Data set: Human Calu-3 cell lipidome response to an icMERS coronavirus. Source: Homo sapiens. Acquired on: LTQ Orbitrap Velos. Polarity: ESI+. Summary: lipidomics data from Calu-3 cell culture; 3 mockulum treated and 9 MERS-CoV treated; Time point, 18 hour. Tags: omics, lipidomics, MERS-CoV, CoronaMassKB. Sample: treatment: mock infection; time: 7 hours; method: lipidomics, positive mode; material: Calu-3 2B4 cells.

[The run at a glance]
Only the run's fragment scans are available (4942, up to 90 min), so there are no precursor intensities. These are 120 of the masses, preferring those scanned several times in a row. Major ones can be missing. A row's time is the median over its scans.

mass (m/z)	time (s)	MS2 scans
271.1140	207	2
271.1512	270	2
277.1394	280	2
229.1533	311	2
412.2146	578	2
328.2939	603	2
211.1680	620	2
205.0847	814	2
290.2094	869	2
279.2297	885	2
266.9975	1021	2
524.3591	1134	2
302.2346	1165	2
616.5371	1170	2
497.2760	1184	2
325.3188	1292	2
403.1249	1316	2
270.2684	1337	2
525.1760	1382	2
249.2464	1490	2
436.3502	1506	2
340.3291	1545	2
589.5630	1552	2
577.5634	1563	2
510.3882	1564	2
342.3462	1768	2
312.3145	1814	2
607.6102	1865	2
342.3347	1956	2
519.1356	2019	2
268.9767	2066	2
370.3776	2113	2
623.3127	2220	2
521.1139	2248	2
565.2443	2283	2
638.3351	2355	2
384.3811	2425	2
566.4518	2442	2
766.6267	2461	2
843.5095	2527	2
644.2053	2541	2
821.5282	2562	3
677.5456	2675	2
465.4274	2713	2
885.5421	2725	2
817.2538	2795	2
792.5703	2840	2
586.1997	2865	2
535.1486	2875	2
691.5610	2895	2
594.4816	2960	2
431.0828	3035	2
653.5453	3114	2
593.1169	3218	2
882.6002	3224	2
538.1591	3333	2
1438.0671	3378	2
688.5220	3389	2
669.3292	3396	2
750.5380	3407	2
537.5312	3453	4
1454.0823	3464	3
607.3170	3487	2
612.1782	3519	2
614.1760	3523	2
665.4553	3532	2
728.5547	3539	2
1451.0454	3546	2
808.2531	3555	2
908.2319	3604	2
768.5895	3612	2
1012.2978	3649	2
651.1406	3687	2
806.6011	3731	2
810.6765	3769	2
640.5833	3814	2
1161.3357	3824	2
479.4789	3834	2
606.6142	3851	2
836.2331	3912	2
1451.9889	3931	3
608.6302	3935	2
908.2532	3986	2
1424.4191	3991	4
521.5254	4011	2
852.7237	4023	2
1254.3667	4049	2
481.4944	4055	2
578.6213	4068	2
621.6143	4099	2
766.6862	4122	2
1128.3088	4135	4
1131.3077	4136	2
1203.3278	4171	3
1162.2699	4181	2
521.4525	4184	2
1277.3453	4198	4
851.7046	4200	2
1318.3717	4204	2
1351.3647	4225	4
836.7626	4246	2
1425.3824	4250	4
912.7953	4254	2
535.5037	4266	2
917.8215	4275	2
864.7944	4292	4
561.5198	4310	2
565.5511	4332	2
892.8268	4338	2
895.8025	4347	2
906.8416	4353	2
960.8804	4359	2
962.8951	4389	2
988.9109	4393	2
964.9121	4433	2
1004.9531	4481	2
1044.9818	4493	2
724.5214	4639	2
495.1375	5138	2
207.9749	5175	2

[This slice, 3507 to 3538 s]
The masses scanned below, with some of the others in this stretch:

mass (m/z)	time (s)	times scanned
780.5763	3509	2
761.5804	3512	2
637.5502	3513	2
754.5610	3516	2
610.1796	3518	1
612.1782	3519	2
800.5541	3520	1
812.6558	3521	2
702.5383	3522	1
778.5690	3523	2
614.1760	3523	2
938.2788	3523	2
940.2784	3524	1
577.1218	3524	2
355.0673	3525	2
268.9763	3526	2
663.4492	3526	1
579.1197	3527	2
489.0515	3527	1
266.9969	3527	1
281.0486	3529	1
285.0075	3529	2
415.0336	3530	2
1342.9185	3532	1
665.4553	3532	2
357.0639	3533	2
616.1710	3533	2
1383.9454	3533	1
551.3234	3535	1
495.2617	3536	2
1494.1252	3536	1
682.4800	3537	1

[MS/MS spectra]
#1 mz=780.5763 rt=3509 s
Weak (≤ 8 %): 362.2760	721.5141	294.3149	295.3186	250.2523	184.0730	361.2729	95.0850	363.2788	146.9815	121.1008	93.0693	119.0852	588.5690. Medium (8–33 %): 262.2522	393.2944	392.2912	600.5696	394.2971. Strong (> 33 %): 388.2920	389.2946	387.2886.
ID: Best ion formula, uncertain: C45H81NO7P+. What was isolated is the M+2 isotope of that ion. Estimated probability 0.81.

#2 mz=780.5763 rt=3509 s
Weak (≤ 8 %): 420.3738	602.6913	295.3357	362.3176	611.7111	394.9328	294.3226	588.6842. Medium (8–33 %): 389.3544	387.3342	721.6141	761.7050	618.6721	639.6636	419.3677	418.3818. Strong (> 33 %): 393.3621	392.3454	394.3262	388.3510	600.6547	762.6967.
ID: The ion is C45H81NO7P+. What was isolated is the M+2 isotope of that ion.

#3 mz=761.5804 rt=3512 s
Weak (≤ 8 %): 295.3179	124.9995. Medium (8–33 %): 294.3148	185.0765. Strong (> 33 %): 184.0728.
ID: Probably PC 34:1, C42H82NO8P, as [M+H]+. What was isolated is the M+1 isotope of that ion. Estimated probability 0.78.

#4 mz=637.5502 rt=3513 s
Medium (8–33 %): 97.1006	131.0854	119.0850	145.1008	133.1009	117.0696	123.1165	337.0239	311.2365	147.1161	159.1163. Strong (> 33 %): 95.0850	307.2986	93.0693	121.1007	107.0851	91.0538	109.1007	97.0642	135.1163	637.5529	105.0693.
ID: Best ion formula, uncertain: C43H73O3+.
Peak formulas, by exact mass: 91.0538 C7H7+; 93.0693 C7H9+; 95.0850 C7H11+; 97.0642 C6H9O+; 97.1006 C7H13+; 105.0693 C8H9+; 107.0851 C8H11+; 109.1007 C8H13+; 117.0696 C9H9+; 119.0850 C9H11+; 121.1007 C9H13+; 123.1165 C9H15+; 131.0854 C10H11+; 133.1009 C10H13+; 135.1163 C10H15+; 145.1008 C11H13+; 147.1161 C11H15+; 159.1163 C12H15+; 307.2986 C21H39O+; 311.2365 C22H31O+; 637.5529 C43H73O3+ (precursor)

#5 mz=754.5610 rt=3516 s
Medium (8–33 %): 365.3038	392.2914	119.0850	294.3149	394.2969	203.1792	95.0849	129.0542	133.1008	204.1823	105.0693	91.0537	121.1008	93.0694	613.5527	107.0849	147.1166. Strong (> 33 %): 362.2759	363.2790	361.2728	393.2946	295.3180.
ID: Small ions: 147.1166 C11H15+, 133.1008 C10H13+, 129.0542 C6H9O3+, 121.1008 C9H13+, 119.0850 C9H11+, 107.0849 C8H11+, 105.0693 C8H9+, 95.0849 C7H11+, 93.0694 C7H9+, 91.0537 C7H7+. Commonly read as 91.0537 (benzyl or tropylium), though other structures fit.

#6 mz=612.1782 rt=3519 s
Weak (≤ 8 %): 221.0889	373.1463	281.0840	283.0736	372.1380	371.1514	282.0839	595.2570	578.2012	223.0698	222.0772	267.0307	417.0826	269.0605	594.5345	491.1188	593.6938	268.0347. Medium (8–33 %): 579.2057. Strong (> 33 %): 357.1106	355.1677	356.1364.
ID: Reads as siloxane background ion. A better scan would help confirm this. Estimated probability 0.93.

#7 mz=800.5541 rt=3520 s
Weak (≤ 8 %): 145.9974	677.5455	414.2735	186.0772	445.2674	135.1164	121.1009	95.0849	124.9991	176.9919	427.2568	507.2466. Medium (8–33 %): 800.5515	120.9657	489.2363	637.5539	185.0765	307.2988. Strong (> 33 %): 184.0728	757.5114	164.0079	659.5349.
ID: Best ion formula, uncertain: C45H80NNaO7P+. Estimated probability 0.74. Likely class: Glycerophospholipids.
Peak formulas, by exact mass: 145.9974 C2H6NNaO3P+; 164.0079 C2H8NNaO4P+; 307.2988 C21H39O+; 489.2363 C25H39NaO6P+; 659.5349 C43H72NaO3+ (loss of C2H8NO4P); 757.5114 C43H75NaO7P+ (loss of C2H5N); 800.5515 C45H80NNaO7P+ (precursor)

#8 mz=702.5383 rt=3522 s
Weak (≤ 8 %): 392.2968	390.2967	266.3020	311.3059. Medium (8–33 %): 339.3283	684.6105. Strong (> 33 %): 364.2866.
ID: Best ion formula, uncertain: C39H77NO7P+. Estimated probability 0.72. Likely class: Glycerophospholipids. A better scan would help confirm this.

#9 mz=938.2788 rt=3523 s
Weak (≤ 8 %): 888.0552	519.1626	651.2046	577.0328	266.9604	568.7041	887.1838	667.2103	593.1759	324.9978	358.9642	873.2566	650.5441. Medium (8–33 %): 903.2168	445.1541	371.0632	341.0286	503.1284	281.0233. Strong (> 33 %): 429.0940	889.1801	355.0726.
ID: Reads as siloxane background ion. A better scan would help confirm this. Estimated probability 0.93.

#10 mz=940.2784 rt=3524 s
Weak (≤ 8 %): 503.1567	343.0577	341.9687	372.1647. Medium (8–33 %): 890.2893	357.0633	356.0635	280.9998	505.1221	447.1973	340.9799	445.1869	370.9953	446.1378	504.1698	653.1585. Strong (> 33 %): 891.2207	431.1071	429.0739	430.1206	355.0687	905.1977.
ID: Reads as siloxane background ion. A better scan would help confirm this. Estimated probability 0.93.

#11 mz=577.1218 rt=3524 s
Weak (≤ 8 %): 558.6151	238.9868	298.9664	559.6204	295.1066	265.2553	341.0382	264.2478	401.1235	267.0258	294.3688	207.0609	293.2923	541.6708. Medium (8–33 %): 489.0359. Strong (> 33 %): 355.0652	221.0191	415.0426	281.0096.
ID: Reads as siloxane background ion. A better scan would help confirm this. Estimated probability 0.93.

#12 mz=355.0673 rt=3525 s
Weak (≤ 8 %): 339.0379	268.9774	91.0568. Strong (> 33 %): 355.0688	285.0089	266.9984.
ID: Reads as siloxane background ion. Estimated probability 0.95.

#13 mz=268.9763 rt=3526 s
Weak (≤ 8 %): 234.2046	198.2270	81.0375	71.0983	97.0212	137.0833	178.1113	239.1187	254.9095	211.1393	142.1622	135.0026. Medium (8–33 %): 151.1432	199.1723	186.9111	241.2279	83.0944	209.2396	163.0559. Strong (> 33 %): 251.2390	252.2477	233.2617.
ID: Reads as inorganic or metal-containing ion. A better scan would help confirm this. Estimated probability 0.78.

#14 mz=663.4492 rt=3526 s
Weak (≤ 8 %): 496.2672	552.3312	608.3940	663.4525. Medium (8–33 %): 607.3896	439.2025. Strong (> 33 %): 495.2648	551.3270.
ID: [M+H]+ of C42H63O4P, probably Tris(2,4-di-tert-butylphenyl)phosphate, CC(C)(C)c1ccc(OP(=O)(Oc2ccc(C(C)(C)C)cc2C(C)(C)C)Oc2ccc(C(C)(C)C)cc2C(C)(C)C)c(C(C)(C)C)c1. Estimated probability 0.83. Likely class: Organic phosphoric acids and derivatives.
Peak formulas, by exact mass: 439.2025 C26H32O4P+; 495.2648 C30H40O4P+ (loss of C12H24); 551.3270 C34H48O4P+ (loss of C8H16); 607.3896 C38H56O4P+ (loss of C4H8); 663.4525 C42H64O4P+ (precursor)
Possible structures for C42H63O4P [M+H]+ (probability): Tris(2,4-di-tert-butylphenyl)phosphate, CC(C)(C)c1ccc(OP(=O)(Oc2ccc(C(C)(C)C)cc2C(C)(C)C)Oc2ccc(C(C)(C)C)cc2C(C)(C)C)c(C(C)(C)C)c1 (0.83); not listed (0.17)

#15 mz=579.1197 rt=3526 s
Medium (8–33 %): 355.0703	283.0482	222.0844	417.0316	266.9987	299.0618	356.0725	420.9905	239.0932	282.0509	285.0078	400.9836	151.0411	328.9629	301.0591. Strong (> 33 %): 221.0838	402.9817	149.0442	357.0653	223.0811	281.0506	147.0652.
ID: Small ions: 149.0442 C5H9O5+.

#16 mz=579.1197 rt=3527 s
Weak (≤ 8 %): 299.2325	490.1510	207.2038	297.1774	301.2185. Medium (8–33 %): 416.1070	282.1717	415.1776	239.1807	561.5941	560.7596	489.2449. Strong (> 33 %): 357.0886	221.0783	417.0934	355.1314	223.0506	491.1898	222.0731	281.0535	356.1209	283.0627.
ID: Reads as siloxane background ion. A better scan would help confirm this. Estimated probability 0.93.

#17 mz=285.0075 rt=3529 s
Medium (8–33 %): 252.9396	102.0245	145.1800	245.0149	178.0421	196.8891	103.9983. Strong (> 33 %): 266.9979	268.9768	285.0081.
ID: Neutral losses: H2O to 266.9979. Tentative formulas, best first: C11H10ClN2O3S+, score 0.56. The first would be C11H9ClN2O3S as [M+H]+. If C11H10ClN2O3S+: assigned product ions: 268.9768 C10H6ClN2O3S+, 266.9979 C11H8ClN2O2S+, 178.0421 C10H9ClN+.

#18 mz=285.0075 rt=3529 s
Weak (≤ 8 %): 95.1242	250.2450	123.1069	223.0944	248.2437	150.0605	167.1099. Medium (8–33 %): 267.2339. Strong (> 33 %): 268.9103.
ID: Reads as siloxane background ion. A better scan would help confirm this. Estimated probability 0.93.

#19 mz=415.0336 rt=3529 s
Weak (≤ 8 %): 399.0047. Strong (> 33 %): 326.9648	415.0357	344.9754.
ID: Reads as inorganic or metal-containing ion. Estimated probability 0.80.

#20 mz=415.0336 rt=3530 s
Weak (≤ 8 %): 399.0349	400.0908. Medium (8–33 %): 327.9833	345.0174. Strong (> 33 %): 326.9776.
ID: Reads as inorganic or metal-containing ion. A better scan would help confirm this. Estimated probability 0.78.

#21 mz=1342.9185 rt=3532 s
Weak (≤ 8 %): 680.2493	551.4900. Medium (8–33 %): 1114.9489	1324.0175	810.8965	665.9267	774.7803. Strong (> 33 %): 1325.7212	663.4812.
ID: Best ion formula, uncertain: C84H130NO8P2+. This ion alone may not settle the call. Some main peaks are unassigned, so the spectrum may be mixed.

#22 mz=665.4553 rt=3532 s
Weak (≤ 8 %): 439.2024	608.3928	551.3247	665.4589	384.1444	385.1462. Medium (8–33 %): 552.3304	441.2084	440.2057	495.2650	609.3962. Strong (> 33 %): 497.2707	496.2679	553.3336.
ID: Best ion formula, uncertain: C42H64O4P+. What was isolated is the M+2 isotope of that ion.

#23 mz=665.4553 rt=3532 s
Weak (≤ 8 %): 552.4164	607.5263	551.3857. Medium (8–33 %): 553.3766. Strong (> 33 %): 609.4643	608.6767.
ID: Best ion formula, uncertain: C42H64O4P+. What was isolated is the M+2 isotope of that ion.

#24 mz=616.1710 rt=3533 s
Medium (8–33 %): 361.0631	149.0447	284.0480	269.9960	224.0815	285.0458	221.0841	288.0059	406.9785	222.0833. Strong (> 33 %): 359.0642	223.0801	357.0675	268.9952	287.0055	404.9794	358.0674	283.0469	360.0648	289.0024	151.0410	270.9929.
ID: Tentative formulas, best first: C22H35ClN3O15+, score 0.10.

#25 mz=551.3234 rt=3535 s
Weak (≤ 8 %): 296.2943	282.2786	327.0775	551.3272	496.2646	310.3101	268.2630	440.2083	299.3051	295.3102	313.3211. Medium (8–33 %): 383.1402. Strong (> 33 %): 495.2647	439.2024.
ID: Tentatively bis(2,4-ditert-butylphenyl) phenyl phosphate, CC(C)(C)c1ccc(OP(=O)(Oc2ccccc2)Oc2ccc(C(C)(C)C)cc2C(C)(C)C)c(C(C)(C)C)c1 (C34H47O4P, [M+H]+). Estimated probability 0.55. Likely class: Organic phosphoric acids and derivatives.
Peak formulas, by exact mass: 383.1402 C22H24O4P+ (loss of C12H24); 439.2024 C26H32O4P+ (loss of C8H16); 495.2647 C30H40O4P+ (loss of C4H8); 551.3272 C34H48O4P+ (precursor)
Possible structures for C34H47O4P [M+H]+ (probability): bis(2,4-ditert-butylphenyl) phenyl phosphate, CC(C)(C)c1ccc(OP(=O)(Oc2ccccc2)Oc2ccc(C(C)(C)C)cc2C(C)(C)C)c(C(C)(C)C)c1 (0.55); not listed (0.45)

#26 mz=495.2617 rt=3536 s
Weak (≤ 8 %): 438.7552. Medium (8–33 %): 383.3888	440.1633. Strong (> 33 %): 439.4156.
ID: The ion is C30H40O4P+. A better scan would help confirm this. Some main peaks are unassigned, so the spectrum may be mixed.

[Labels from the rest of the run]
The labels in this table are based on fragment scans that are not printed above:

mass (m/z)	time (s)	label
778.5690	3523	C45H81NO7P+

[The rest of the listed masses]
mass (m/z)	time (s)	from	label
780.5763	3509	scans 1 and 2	perhaps an isotope peak of C45H81NO7P+
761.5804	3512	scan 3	perhaps an isotope peak of C42H83NO8P+
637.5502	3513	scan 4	tentatively C43H73O3+
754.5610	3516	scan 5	not assigned
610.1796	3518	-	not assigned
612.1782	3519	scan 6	probably a siloxane background ion
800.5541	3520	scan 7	tentatively C45H80NNaO7P+
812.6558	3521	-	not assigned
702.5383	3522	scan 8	tentatively C39H77NO7P+
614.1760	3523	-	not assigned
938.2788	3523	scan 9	probably a siloxane background ion
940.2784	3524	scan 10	probably a siloxane background ion
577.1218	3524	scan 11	probably a siloxane background ion
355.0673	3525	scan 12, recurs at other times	probably a siloxane background ion (perhaps background, or a peak's tail)
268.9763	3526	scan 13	probably an inorganic or metal-containing ion
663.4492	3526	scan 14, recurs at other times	likely Tris(2,4-di-tert-butylphenyl)phosphate, C42H63O4P [M+H]+, usually a lab contaminant (perhaps background, or a peak's tail)
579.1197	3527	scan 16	probably a siloxane background ion
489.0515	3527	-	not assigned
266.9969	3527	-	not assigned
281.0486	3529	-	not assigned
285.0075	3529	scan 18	probably a siloxane background ion
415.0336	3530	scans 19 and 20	probably an inorganic or metal-containing ion
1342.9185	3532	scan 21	tentatively C84H130NO8P2+ (the spectrum may be mixed)
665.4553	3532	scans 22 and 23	perhaps an isotope peak of C42H64O4P+
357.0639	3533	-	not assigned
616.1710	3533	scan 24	not assigned
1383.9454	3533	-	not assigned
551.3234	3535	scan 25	tentatively bis(2,4-ditert-butylphenyl) phenyl phosphate, C34H47O4P [M+H]+, usually a lab contaminant
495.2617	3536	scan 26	probably C30H40O4P+ (the spectrum may be mixed)
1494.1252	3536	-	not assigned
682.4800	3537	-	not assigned